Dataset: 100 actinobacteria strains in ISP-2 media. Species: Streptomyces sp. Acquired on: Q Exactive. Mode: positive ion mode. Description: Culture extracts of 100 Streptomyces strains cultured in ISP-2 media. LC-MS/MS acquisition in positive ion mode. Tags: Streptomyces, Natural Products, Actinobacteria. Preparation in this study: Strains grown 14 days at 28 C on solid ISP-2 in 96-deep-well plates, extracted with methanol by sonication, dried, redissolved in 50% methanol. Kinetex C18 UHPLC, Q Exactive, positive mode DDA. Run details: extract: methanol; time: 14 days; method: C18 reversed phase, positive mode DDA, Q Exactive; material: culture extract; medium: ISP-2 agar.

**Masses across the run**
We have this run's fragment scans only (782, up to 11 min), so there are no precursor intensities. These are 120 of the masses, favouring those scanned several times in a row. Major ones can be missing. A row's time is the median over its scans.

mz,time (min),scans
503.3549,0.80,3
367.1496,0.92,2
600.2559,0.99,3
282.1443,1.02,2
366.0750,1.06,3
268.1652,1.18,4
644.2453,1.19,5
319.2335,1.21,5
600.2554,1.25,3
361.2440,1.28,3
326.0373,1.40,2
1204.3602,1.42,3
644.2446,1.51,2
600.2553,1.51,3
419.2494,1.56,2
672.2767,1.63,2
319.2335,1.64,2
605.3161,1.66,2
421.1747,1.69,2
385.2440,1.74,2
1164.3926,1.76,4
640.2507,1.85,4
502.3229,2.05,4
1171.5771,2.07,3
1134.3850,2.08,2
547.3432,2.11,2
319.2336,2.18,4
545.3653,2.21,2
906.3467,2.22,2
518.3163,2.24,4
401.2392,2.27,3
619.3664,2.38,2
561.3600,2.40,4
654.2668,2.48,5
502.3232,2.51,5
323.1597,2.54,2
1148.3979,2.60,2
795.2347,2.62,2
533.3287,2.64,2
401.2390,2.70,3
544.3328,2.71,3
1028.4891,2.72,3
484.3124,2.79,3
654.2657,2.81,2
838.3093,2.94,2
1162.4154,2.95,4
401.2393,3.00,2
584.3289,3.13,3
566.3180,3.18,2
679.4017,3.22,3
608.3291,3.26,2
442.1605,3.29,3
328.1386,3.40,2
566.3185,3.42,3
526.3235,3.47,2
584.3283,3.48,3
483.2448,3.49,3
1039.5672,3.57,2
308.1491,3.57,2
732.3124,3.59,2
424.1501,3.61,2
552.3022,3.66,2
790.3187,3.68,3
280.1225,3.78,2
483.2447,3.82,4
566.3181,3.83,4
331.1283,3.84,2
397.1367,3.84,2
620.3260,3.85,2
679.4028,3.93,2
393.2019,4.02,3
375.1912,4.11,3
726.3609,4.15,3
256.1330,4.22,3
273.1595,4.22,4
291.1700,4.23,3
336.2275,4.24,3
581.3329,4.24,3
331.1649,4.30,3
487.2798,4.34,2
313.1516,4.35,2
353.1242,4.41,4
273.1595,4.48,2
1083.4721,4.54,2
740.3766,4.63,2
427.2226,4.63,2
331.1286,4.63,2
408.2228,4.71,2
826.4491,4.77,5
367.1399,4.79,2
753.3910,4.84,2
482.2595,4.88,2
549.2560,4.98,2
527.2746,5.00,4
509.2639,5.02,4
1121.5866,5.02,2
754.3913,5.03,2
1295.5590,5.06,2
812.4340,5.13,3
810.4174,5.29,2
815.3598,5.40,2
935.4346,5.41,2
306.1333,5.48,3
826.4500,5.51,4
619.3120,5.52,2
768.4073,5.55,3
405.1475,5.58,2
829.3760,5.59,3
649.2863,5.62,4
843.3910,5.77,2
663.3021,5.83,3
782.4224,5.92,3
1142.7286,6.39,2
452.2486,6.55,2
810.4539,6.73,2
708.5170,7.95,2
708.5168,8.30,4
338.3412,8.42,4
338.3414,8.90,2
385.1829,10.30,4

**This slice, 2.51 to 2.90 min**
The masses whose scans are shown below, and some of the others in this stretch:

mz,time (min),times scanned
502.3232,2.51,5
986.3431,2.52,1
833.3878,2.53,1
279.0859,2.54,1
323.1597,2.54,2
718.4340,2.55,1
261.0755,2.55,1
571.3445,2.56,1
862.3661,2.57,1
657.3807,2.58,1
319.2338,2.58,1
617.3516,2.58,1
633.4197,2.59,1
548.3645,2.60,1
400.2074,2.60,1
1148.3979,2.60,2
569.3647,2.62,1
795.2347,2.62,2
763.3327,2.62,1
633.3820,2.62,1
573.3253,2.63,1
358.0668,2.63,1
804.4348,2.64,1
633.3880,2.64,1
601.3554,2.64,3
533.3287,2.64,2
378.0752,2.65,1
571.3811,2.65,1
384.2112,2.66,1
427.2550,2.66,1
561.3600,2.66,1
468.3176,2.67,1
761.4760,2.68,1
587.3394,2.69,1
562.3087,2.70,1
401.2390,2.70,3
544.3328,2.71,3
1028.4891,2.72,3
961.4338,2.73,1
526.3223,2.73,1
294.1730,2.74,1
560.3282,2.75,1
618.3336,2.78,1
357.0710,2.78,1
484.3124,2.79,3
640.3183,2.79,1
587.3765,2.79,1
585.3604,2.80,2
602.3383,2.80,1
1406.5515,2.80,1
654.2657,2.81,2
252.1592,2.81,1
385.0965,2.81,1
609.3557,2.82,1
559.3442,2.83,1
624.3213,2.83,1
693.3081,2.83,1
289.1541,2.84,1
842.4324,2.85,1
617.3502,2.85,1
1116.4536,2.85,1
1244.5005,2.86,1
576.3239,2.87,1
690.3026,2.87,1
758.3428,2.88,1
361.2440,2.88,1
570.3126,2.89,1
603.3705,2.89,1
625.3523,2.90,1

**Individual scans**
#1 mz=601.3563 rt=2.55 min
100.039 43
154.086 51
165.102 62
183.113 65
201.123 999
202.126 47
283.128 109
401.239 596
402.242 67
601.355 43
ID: C27H48N6O9, seen as [M+H]+. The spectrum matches deferrioxamine E, O=C1CCC(=O)N(O)CCCCCNC(=O)CCC(=O)N(O)CCCCCNC(=O)CCC(=O)N(O)CCCCCN1 (MSI level 2). Stereochemistry is not determined. Compound class: Phenylpropanoids and polyketides / Macrolactams.
Annotated peaks:
- 100.039 = C4H6NO2+
- 154.086 = C8H12NO2+
- 165.102 = C9H13N2O+
- 183.113 = C9H15N2O2+
- 283.128 = C13H19N2O5+
- 401.239 = C18H33N4O6+
- 601.355 = C27H49N6O9+ precursor

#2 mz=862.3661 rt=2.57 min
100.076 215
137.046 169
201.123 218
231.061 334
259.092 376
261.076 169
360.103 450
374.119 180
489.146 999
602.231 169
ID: By mass alone: 137.046 C5H5N4O+, 100.076 C5H10NO+. No formula scored well. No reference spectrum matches.

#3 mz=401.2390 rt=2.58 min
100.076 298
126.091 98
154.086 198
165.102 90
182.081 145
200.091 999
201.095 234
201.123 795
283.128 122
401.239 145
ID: Tentative composition C18H33N4O6+. Possibly formed in the source. Estimated probability 0.80.
Annotated peaks:
- 100.076 = C5H10NO+
- 126.091 = C7H12NO+
- 154.086 = C8H12NO2+
- 165.102 = C9H13N2O+
- 182.081 = C9H12NO3+
- 200.091 = C9H14NO4+
- 283.128 = C13H19N2O5+
- 401.239 = C18H33N4O6+ precursor

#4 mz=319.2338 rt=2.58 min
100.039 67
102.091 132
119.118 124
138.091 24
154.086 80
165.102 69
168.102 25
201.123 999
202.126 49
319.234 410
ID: C14H31N4O4+; most likely C14H30N4O4 as [M+H]+. No structure assigned. Estimated probability 0.90.
Annotated peaks:
- 100.039 = C4H6NO2+
- 102.091 = C5H12NO+
- 119.118 = C5H15N2O+
- 154.086 = C8H12NO2+
- 165.102 = C9H13N2O+
- 319.234 = C14H31N4O4+ precursor
Chance of each structure for C14H30N4O4 [M+H]+:
- NCCCCCN(O)C(=O)CCC(=O)NCCCCCNO (in silico) (0.17)
- NCCCCCN(O)C(=O)CCC(=O)N(O)CCCCCN (in silico) (0.04)
- not listed (0.79)

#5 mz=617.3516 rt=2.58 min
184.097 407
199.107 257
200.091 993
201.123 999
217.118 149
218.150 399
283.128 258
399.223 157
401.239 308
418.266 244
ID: [M+H]+ of C27H48N6O10; a weak lead is O=C1CCC(=O)N(O)CCCCCNC(=O)CCC(=O)N(O)CCCCCN(O)C(=O)CCC(=O)N(O)CCCCCN1 or something close to it. Estimated probability 0.52. Likely class: Macrolactams.
Annotated peaks:
- 184.097 = C9H14NO3+
- 199.107 = C9H15N2O3+
- 200.091 = C9H14NO4+
- 217.118 = C9H17N2O4+
- 218.150 = C9H20N3O3+
- 283.128 = C13H19N2O5+
- 399.223 = C18H31N4O6+
- 401.239 = C18H33N4O6+
- 418.266 = C18H36N5O6+

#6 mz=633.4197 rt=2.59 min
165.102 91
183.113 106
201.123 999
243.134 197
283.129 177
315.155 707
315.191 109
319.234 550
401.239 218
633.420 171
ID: By mass alone: 165.102 C9H13N2O+. Candidate ion formulas, none certain: C32H58N4NaO7+, score 0.19. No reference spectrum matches.

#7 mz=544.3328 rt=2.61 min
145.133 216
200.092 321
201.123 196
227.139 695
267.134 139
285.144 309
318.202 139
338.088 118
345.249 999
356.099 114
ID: C25H46N5O8+; most likely C25H45N5O8 as [M+H]+. No structure assigned. Estimated probability 0.86. Likely class: Fatty Acyls. This scan alone may not settle the call.
Annotated peaks:
- 145.133 = C7H17N2O+
- 200.092 = C9H14NO4+
- 227.139 = C11H19N2O3+
- 267.134 = C13H19N2O4+
- 285.144 = C13H21N2O5+
- 318.202 = C14H28N3O5+
- 345.249 = C16H33N4O4+

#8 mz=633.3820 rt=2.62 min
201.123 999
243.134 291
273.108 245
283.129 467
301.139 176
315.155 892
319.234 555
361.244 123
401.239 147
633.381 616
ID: C28H53N6O10+; most likely C28H52N6O10 as [M+H]+. No structure assigned. Estimated probability 0.97. Likely class: Fatty Acyls.
Annotated peaks:
- 243.134 = C11H19N2O4+
- 273.108 = C11H17N2O6+
- 283.129 = C13H19N2O5+
- 301.139 = C13H21N2O6+
- 315.155 = C14H23N2O6+
- 319.234 = C14H31N4O4+
- 361.244 = C16H33N4O5+
- 401.239 = C18H33N4O6+
- 633.381 = C28H53N6O10+ precursor

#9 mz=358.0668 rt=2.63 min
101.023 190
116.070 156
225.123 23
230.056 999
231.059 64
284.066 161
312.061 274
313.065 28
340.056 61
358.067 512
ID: Formula only (level 4): C16H11N3O7, [M+H]+.
Annotated peaks:
- 101.023 = C4H5O3+
- 230.056 = C11H8N3O3+
- 284.066 = C14H10N3O4+ (C2H2O3 lost)
- 312.061 = C15H10N3O5+ (CH2O2 lost)
- 340.056 = C16H10N3O6+ (H2O lost)
- 358.067 = C16H12N3O7+ precursor

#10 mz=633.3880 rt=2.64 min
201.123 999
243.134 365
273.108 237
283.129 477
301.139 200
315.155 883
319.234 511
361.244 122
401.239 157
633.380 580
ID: No formula scored well. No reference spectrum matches.

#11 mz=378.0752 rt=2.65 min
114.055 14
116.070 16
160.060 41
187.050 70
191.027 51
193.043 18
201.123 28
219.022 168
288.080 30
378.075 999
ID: Candidate ion formulas, none certain: C16H16N3O6S+, score 0.82. The first would be C16H15N3O6S as [M+H]+. Assuming C16H16N3O6S+: fragment formulas: 288.080 C14H14N3O2S+, 219.022 C10H7N2O2S+, 193.043 C9H9N2OS+, 191.027 C9H7N2OS+, 187.050 C10H7N2O2+, 160.060 C6H10NO4+, 116.070 C5H10NO2+, 114.055 C5H8NO2+. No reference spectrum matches.

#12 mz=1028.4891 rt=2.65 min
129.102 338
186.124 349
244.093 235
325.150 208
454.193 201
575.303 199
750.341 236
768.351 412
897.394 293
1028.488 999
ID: By mass alone: 129.102 C6H13N2O+. No formula scored well. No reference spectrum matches.

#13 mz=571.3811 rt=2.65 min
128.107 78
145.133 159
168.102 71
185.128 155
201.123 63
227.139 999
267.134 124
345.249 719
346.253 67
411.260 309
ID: C27H51N6O7+; most likely C27H50N6O7 as [M+H]+. No structure assigned. Estimated probability 0.99.
Annotated peaks:
- 128.107 = C7H14NO+
- 145.133 = C7H17N2O+
- 168.102 = C9H14NO2+
- 185.128 = C9H17N2O2+
- 227.139 = C11H19N2O3+
- 267.134 = C13H19N2O4+
- 345.249 = C16H33N4O4+
- 411.260 = C20H35N4O5+
Chance of each structure for C27H50N6O7 [M+H]+:
- CC(=O)NCCCCCNC(=O)CCC(=O)NCCCCCNC(=O)CCC(=O)NCCCCCN(O)C(C)=O (in silico) (0.07)
- CC(=O)NCCCCCNC(=O)CCC(=O)NCCCCCNC(=O)CCC(=O)N(O)CCCCCNC(C)=O (in silico) (0.05)
- CC(=O)NCCCCCNC(=O)CCC(=O)NCCCCCN(O)C(=O)CCC(=O)NCCCCCNC(C)=O (in silico) (0.03)
- not listed (0.85)

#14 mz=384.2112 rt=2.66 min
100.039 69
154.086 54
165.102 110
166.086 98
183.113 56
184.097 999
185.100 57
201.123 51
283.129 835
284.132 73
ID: Tentative composition C18H30N3O6+. Estimated probability 0.76.
Annotated peaks:
- 100.039 = C4H6NO2+
- 154.086 = C8H12NO2+
- 165.102 = C9H13N2O+
- 166.086 = C9H12NO2+
- 183.113 = C9H15N2O2+
- 184.097 = C9H14NO3+
- 283.129 = C13H19N2O5+

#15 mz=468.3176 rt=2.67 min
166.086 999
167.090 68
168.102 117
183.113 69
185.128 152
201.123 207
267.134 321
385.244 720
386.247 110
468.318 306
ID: Tentative composition C23H42N5O5+. Estimated probability 0.61.
Annotated peaks:
- 166.086 = C9H12NO2+
- 168.102 = C9H14NO2+
- 183.113 = C9H15N2O2+
- 185.128 = C9H17N2O2+
- 267.134 = C13H19N2O4+
- 385.244 = C18H33N4O5+ (C5H9N lost)
- 468.318 = C23H42N5O5+ precursor

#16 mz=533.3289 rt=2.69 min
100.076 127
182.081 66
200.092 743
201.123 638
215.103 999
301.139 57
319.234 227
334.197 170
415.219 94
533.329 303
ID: C23H45N6O8+; most likely C23H44N6O8 as [M+H]+. No structure assigned. Estimated probability 0.93. Likely class: Fatty Acyls.
Annotated peaks:
- 100.076 = C5H10NO+
- 182.081 = C9H12NO3+
- 200.092 = C9H14NO4+
- 215.103 = C9H15N2O4+
- 301.139 = C13H21N2O6+
- 319.234 = C14H31N4O4+
- 334.197 = C14H28N3O6+
- 415.219 = C18H31N4O7+
- 533.329 = C23H45N6O8+ precursor

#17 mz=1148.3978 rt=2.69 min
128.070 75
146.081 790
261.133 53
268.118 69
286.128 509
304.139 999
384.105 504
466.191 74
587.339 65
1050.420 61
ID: By mass alone: 146.081 C6H12NO3+, 128.070 C6H10NO2+. No formula scored well. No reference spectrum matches.

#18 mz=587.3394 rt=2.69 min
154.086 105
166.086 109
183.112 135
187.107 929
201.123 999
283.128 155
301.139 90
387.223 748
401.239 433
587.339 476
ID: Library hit: desmethylenylnocardamine; C26H46N6O9; [M+H]+; C1CC(=O)NCCCCN(O)C(=O)CCC(=O)NCCCCCN(O)C(=O)CCC(=O)NCCCCCN(O)C1=O. (Phenylpropanoids and polyketides / Macrolactams).
Annotated peaks:
- 154.086 = C8H12NO2+
- 166.086 = C9H12NO2+
- 183.112 = C9H15N2O2+
- 187.107 = C8H15N2O3+
- 283.128 = C13H19N2O5+
- 301.139 = C13H21N2O6+
- 387.223 = C17H31N4O6+
- 401.239 = C18H33N4O6+
- 587.339 = C26H47N6O9+ precursor

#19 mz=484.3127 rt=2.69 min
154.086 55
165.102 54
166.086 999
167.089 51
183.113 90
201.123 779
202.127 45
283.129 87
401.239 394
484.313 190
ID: C23H42N5O6+; most likely C23H41N5O6 as [M+H]+. No structure assigned. Estimated probability 0.80.
Annotated peaks:
- 154.086 = C8H12NO2+
- 165.102 = C9H13N2O+
- 166.086 = C9H12NO2+
- 183.113 = C9H15N2O2+
- 283.129 = C13H19N2O5+
- 401.239 = C18H33N4O6+ (C5H9N lost)
- 484.313 = C23H42N5O6+ precursor

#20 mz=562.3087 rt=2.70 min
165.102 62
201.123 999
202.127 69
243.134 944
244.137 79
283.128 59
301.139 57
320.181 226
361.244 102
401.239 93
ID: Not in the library, but it fragments like MFO-1 (CC(=O)N(O)CCCCCN=C(O)CCC(=O)N(O)CCCCCN=C(O)CCC(=O)N(O)CCCCC(=O)O) offset by -14.0157 = -CH2. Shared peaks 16, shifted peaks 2. Likely C24H43N5O10, observed as [M+H]+. The link is tentative.
Annotated peaks:
- 165.102 = C9H13N2O+
- 243.134 = C11H19N2O4+
- 283.128 = C13H19N2O5+
- 301.139 = C13H21N2O6+
- 320.181 = C13H26N3O6+
- 361.244 = C16H33N4O5+
- 401.239 = C18H33N4O6+

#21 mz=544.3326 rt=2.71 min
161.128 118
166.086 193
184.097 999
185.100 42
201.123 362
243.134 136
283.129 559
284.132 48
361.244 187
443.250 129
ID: C25H46N5O8+; most likely C25H45N5O8 as [M+H]+. No structure assigned. Estimated probability 0.99. Likely class: Fatty Acyls.
Annotated peaks:
- 161.128 = C7H17N2O2+
- 166.086 = C9H12NO2+
- 184.097 = C9H14NO3+
- 243.134 = C11H19N2O4+
- 283.129 = C13H19N2O5+
- 361.244 = C16H33N4O5+
- 443.250 = C20H35N4O7+

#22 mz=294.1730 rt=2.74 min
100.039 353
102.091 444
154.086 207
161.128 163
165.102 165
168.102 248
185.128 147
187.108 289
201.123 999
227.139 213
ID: By mass alone: 102.091 C5H12NO+. No formula scored well. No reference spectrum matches.

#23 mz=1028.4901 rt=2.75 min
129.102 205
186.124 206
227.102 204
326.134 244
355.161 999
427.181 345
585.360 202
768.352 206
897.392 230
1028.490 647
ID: By mass alone: 129.102 C6H13N2O+. No formula scored well. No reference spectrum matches.

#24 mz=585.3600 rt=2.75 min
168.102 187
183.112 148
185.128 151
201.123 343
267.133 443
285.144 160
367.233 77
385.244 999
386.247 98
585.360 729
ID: Level 2: dehydroxynocardamine | C27H48N6O8 | [M+H]+ | O=C1CCC(=O)NCCCCCN(O)C(=O)CCC(=O)NCCCCCN(O)C(=O)CCC(=O)NCCCCCN1 Regioisomers cannot be ruled out by MS2. Belongs to Macrolactams.
Annotated peaks:
- 168.102 = C9H14NO2+
- 183.112 = C9H15N2O2+
- 185.128 = C9H17N2O2+
- 267.133 = C13H19N2O4+
- 285.144 = C13H21N2O5+
- 367.233 = C18H31N4O4+
- 385.244 = C18H33N4O5+
- 585.360 = C27H49N6O8+ precursor

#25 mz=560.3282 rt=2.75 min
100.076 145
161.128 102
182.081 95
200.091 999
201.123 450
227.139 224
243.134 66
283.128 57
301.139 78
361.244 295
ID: C25H46N5O9+; most likely C25H45N5O9 as [M+H]+. No structure assigned. Estimated probability 0.96.
Annotated peaks:
- 100.076 = C5H10NO+
- 161.128 = C7H17N2O2+
- 182.081 = C9H12NO3+
- 200.091 = C9H14NO4+
- 227.139 = C11H19N2O3+
- 243.134 = C11H19N2O4+
- 283.128 = C13H19N2O5+
- 301.139 = C13H21N2O6+
- 361.244 = C16H33N4O5+
Chance of each structure for C25H45N5O9 [M+H]+:
- CC(=O)NCCCCCN(O)C(=O)CCC(=O)NCCCCCN(O)C(=O)CCC(=O)NC(C(=O)O)C(C)C (in silico) (0.05)
- CC(=O)NCCCCCN(O)C(=O)CCC(=O)NCCCCCN(O)C(=O)CCC(=O)NCCCCC(=O)O (in silico) (0.05)
- CC(=O)N(O)CCCCCNC(=O)CCC(=O)N(O)CCCCCNC(=O)CCC(=O)N(O)CCCCC=O (in silico) (0.04)
- not listed (0.86)

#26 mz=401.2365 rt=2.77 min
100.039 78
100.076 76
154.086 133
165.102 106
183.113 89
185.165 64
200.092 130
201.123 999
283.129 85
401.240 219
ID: Ion formula C13H33N6O8+; adduct and structure open. Possibly formed in the source. Estimated probability 0.92.
Annotated peaks:
- 100.039 = C4H6NO2+
- 100.076 = C5H10NO+
- 154.086 = C8H12NO2+
- 165.102 = C9H13N2O+
- 183.113 = C9H15N2O2+
- 185.165 = C10H21N2O+
- 200.092 = C9H14NO4+
- 401.240 = C13H33N6O8+ precursor

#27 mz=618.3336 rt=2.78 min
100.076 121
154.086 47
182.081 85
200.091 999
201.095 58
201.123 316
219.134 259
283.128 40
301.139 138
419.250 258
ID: C27H48N5O11+; most likely C27H47N5O11 as [M+H]+. No structure assigned. Estimated probability 0.97. Likely class: Fatty Acyls.
Annotated peaks:
- 100.076 = C5H10NO+
- 154.086 = C8H12NO2+
- 182.081 = C9H12NO3+
- 200.091 = C9H14NO4+
- 219.134 = C9H19N2O4+
- 301.139 = C13H21N2O6+
- 419.250 = C18H35N4O7+

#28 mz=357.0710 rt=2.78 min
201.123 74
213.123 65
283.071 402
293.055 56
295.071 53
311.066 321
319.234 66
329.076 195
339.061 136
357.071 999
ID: Tentative composition C17H13N2O7+. Estimated probability 0.60.
Annotated peaks:
- 283.071 = C15H11N2O4+ (C2H2O3 lost)
- 293.055 = C16H9N2O4+ (CH2O2 + H2O lost)
- 295.071 = C16H11N2O4+ (CH2O3 lost)
- 311.066 = C16H11N2O5+ (CH2O2 lost)
- 329.076 = C16H13N2O6+ (CO lost)
- 339.061 = C17H11N2O6+ (H2O lost)
- 357.071 = C17H13N2O7+ precursor

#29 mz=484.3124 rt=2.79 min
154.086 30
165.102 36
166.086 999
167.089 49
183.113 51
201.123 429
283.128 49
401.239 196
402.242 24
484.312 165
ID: C23H42N5O6+; most likely C23H41N5O6 as [M+H]+. No structure assigned. Estimated probability 0.80.
Annotated peaks:
- 166.086 = C9H12NO2+
- 183.113 = C9H15N2O2+
- 283.128 = C13H19N2O5+
- 401.239 = C18H33N4O6+ (C5H9N lost)
- 484.312 = C23H42N5O6+ precursor

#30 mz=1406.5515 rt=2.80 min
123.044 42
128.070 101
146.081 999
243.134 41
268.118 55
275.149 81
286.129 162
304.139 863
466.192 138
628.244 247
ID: By mass alone: 146.081 C6H12NO3+, 128.070 C6H10NO2+. No formula scored well. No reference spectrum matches.

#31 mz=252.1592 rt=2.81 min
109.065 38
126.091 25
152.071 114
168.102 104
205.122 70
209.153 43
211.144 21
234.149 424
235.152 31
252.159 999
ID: Ion formula C14H22NO3+; adduct and structure open. Estimated probability 1.00.
Annotated peaks:
- 109.065 = C7H9O+
- 126.091 = C7H12NO+
- 152.071 = C8H10NO2+
- 168.102 = C9H14NO2+ (C5H8O lost)
- 205.122 = C13H17O2+ (CH5NO lost)
- 209.153 = C13H21O2+ (HNCO lost)
- 234.149 = C14H20NO2+ (H2O lost)
- 252.159 = C14H22NO3+ precursor

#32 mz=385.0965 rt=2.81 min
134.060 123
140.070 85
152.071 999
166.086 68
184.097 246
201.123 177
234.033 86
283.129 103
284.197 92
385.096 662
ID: By mass alone: 166.086 C9H12NO2+, 152.071 C8H10NO2+, 140.070 C7H10NO2+. Candidate ion formulas, none certain: C18H17N4O4S+, score 0.13. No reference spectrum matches.

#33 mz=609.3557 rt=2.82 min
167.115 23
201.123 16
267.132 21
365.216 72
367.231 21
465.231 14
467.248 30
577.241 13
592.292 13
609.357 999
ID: Tentative composition C27H50N6NaO8+. This scan alone may not settle the call. Estimated probability 0.69.
Annotated peaks:
- 167.115 = C7H16N2NaO+
- 267.132 = C11H20N2NaO4+
- 465.231 = C20H34N4NaO7+
- 467.248 = C20H36N4NaO7+
- 609.357 = C27H50N6NaO8+ precursor
Chance of each structure for C27H50N6O8 [M+Na]+:
- CC(=O)NCCCCCNC(=O)CCC(=O)N(O)CCCCCNC(=O)CCC(=O)N(O)CCCCCNC(C)=O (0.24)
- CC(=O)NCCCCCNC(=O)CCC(=O)NCCCCCN(O)C(=O)CCC(=O)NCCCCCN(O)C(C)=O (0.06)
- not listed (0.70)

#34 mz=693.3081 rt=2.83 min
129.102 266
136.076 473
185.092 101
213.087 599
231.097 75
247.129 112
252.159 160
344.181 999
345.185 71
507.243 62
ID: By mass alone: 136.076 C8H10NO+, 129.102 C6H13N2O+. Candidate ion formulas, none certain: C31H45N6O12+, score 0.17. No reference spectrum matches.

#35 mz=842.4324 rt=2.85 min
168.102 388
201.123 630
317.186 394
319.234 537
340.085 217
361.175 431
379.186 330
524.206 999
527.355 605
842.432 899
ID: Tentative composition C46H60N5O10+. Estimated probability 0.58.
Annotated peaks:
- 168.102 = C9H14NO2+
- 317.186 = C18H25N2O3+
- 319.234 = C14H31N4O4+
- 361.175 = C19H25N2O5+
- 379.186 = C19H27N2O6+
- 524.206 = C32H30NO6+
- 842.432 = C46H60N5O10+ precursor

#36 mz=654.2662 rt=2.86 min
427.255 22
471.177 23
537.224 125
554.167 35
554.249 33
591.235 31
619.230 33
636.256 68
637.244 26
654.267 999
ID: Mass differences fit H2O to 636.256, H2O + NH3 to 619.230. No formula scored well. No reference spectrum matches.

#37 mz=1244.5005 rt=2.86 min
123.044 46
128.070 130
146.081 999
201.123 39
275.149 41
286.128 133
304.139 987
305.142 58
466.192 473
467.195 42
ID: By mass alone: 146.081 C6H12NO3+, 128.070 C6H10NO2+. No formula scored well. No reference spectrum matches.

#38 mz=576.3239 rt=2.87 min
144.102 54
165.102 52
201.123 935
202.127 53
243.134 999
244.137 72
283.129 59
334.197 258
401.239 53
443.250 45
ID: Neutral formula C25H45N5O10 ([M+H]+); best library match MFO-1, SMILES CC(=O)N(O)CCCCCN=C(O)CCC(=O)N(O)CCCCCN=C(O)CCC(=O)N(O)CCCCC(=O)O. No standard was run, so an isomer is possible. Compound class: Lipids and lipid-like molecules > Fatty Acyls.
Annotated peaks:
- 144.102 = C7H14NO2+
- 165.102 = C9H13N2O+
- 243.134 = C11H19N2O4+
- 283.129 = C13H19N2O5+
- 334.197 = C14H28N3O6+
- 401.239 = C18H33N4O6+
- 443.250 = C20H35N4O7+

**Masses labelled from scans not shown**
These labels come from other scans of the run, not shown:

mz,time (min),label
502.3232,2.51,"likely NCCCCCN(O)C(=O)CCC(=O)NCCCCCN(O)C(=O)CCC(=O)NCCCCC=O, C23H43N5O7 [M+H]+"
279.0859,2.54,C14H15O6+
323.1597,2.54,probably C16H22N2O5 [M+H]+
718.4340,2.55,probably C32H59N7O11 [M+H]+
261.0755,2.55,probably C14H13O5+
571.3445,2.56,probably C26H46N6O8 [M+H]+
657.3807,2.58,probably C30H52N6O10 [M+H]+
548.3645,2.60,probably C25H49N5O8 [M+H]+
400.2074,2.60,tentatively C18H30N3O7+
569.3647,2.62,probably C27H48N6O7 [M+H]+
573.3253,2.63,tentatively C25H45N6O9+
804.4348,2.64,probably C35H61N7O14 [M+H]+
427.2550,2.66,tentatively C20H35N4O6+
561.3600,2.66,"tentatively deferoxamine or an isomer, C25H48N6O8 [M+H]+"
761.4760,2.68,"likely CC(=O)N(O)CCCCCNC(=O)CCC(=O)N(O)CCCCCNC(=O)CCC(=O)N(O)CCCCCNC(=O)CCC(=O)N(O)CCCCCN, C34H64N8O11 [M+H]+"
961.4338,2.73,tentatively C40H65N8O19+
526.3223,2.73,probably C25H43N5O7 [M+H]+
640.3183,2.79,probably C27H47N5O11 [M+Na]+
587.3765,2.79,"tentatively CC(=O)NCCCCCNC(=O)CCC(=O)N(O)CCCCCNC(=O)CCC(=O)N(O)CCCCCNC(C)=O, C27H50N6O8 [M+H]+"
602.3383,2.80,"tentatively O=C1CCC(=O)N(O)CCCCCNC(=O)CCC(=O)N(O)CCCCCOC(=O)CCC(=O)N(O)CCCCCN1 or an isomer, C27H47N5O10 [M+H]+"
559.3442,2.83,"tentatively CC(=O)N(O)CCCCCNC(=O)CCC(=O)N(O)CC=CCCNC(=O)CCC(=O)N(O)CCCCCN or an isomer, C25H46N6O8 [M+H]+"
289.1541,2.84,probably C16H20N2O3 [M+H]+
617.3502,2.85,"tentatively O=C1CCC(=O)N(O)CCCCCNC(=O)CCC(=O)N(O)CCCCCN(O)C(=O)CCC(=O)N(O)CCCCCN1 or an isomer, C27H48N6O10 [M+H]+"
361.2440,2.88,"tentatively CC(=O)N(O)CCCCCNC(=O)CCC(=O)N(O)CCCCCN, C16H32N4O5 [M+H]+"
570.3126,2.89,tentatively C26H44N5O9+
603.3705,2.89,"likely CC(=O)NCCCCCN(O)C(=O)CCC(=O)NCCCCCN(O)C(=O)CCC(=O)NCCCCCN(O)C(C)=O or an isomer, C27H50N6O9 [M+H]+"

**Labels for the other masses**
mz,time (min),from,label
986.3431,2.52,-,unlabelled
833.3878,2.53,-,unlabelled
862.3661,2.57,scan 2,unlabelled
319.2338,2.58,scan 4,probably C14H30N4O4 [M+H]+
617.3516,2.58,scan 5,"tentatively O=C1CCC(=O)N(O)CCCCCNC(=O)CCC(=O)N(O)CCCCCN(O)C(=O)CCC(=O)N(O)CCCCCN1 or an isomer, C27H48N6O10 [M+H]+"
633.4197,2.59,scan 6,unlabelled
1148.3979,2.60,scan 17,unlabelled
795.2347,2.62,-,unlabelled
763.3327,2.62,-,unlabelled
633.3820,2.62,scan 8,probably C28H52N6O10 [M+H]+
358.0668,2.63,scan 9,probably C16H11N3O7 [M+H]+
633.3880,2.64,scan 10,unlabelled
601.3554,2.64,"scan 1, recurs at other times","putatively deferrioxamine E, C27H48N6O9 [M+H]+ (perhaps background, or a peak's tail)"
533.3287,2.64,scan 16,probably C23H44N6O8 [M+H]+
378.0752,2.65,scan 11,unlabelled
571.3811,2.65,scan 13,probably C27H50N6O7 [M+H]+
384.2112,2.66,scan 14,tentatively C18H30N3O6+
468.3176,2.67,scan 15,tentatively C23H42N5O5+
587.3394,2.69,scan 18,"putatively desmethylenylnocardamine, C26H46N6O9 [M+H]+"
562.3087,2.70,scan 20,probably C24H43N5O10 [M+H]+
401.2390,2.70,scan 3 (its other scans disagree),tentatively C18H33N4O6+
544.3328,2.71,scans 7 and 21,probably C25H45N5O8 [M+H]+
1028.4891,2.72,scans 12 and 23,unlabelled
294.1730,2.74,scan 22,unlabelled
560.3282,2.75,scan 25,probably C25H45N5O9 [M+H]+
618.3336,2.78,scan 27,probably C27H47N5O11 [M+H]+
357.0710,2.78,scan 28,tentatively C17H13N2O7+
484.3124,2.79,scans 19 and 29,probably C23H41N5O6 [M+H]+
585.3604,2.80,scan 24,"putatively dehydroxynocardamine, C27H48N6O8 [M+H]+"
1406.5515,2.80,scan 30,unlabelled
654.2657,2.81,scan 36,unlabelled
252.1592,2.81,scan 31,C14H22NO3+
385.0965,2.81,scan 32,unlabelled
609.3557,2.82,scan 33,tentatively C27H50N6NaO8+
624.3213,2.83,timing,probably [M+Na]+ of the molecule that gives 602.3383 (C27H47N5O10)
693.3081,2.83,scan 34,unlabelled
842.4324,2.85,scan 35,tentatively C46H60N5O10+
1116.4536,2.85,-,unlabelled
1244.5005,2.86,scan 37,unlabelled
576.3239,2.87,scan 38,"putatively MFO-1, C25H45N5O10 [M+H]+"
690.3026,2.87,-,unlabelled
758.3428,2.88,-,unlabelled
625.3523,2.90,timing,probably [M+Na]+ of the molecule that gives 603.3705 (C27H50N6O9)

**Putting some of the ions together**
- At 2.80 min, 2 masses probably come from one molecule, tentatively O=C1CCC(=O)N(O)CCCCCNC(=O)CCC(=O)N(O)CCCCCOC(=O)CCC(=O)N(O)CCCCCN1 or an isomer (C27H47N5O10): 602.3383 [M+H]+ and 624.3213 [M+Na]+.
- At 2.89 min, 2 masses probably come from one molecule, likely CC(=O)NCCCCCN(O)C(=O)CCC(=O)NCCCCCN(O)C(=O)CCC(=O)NCCCCCN(O)C(C)=O or an isomer (C27H50N6O9): 603.3705 [M+H]+ and 625.3523 [M+Na]+.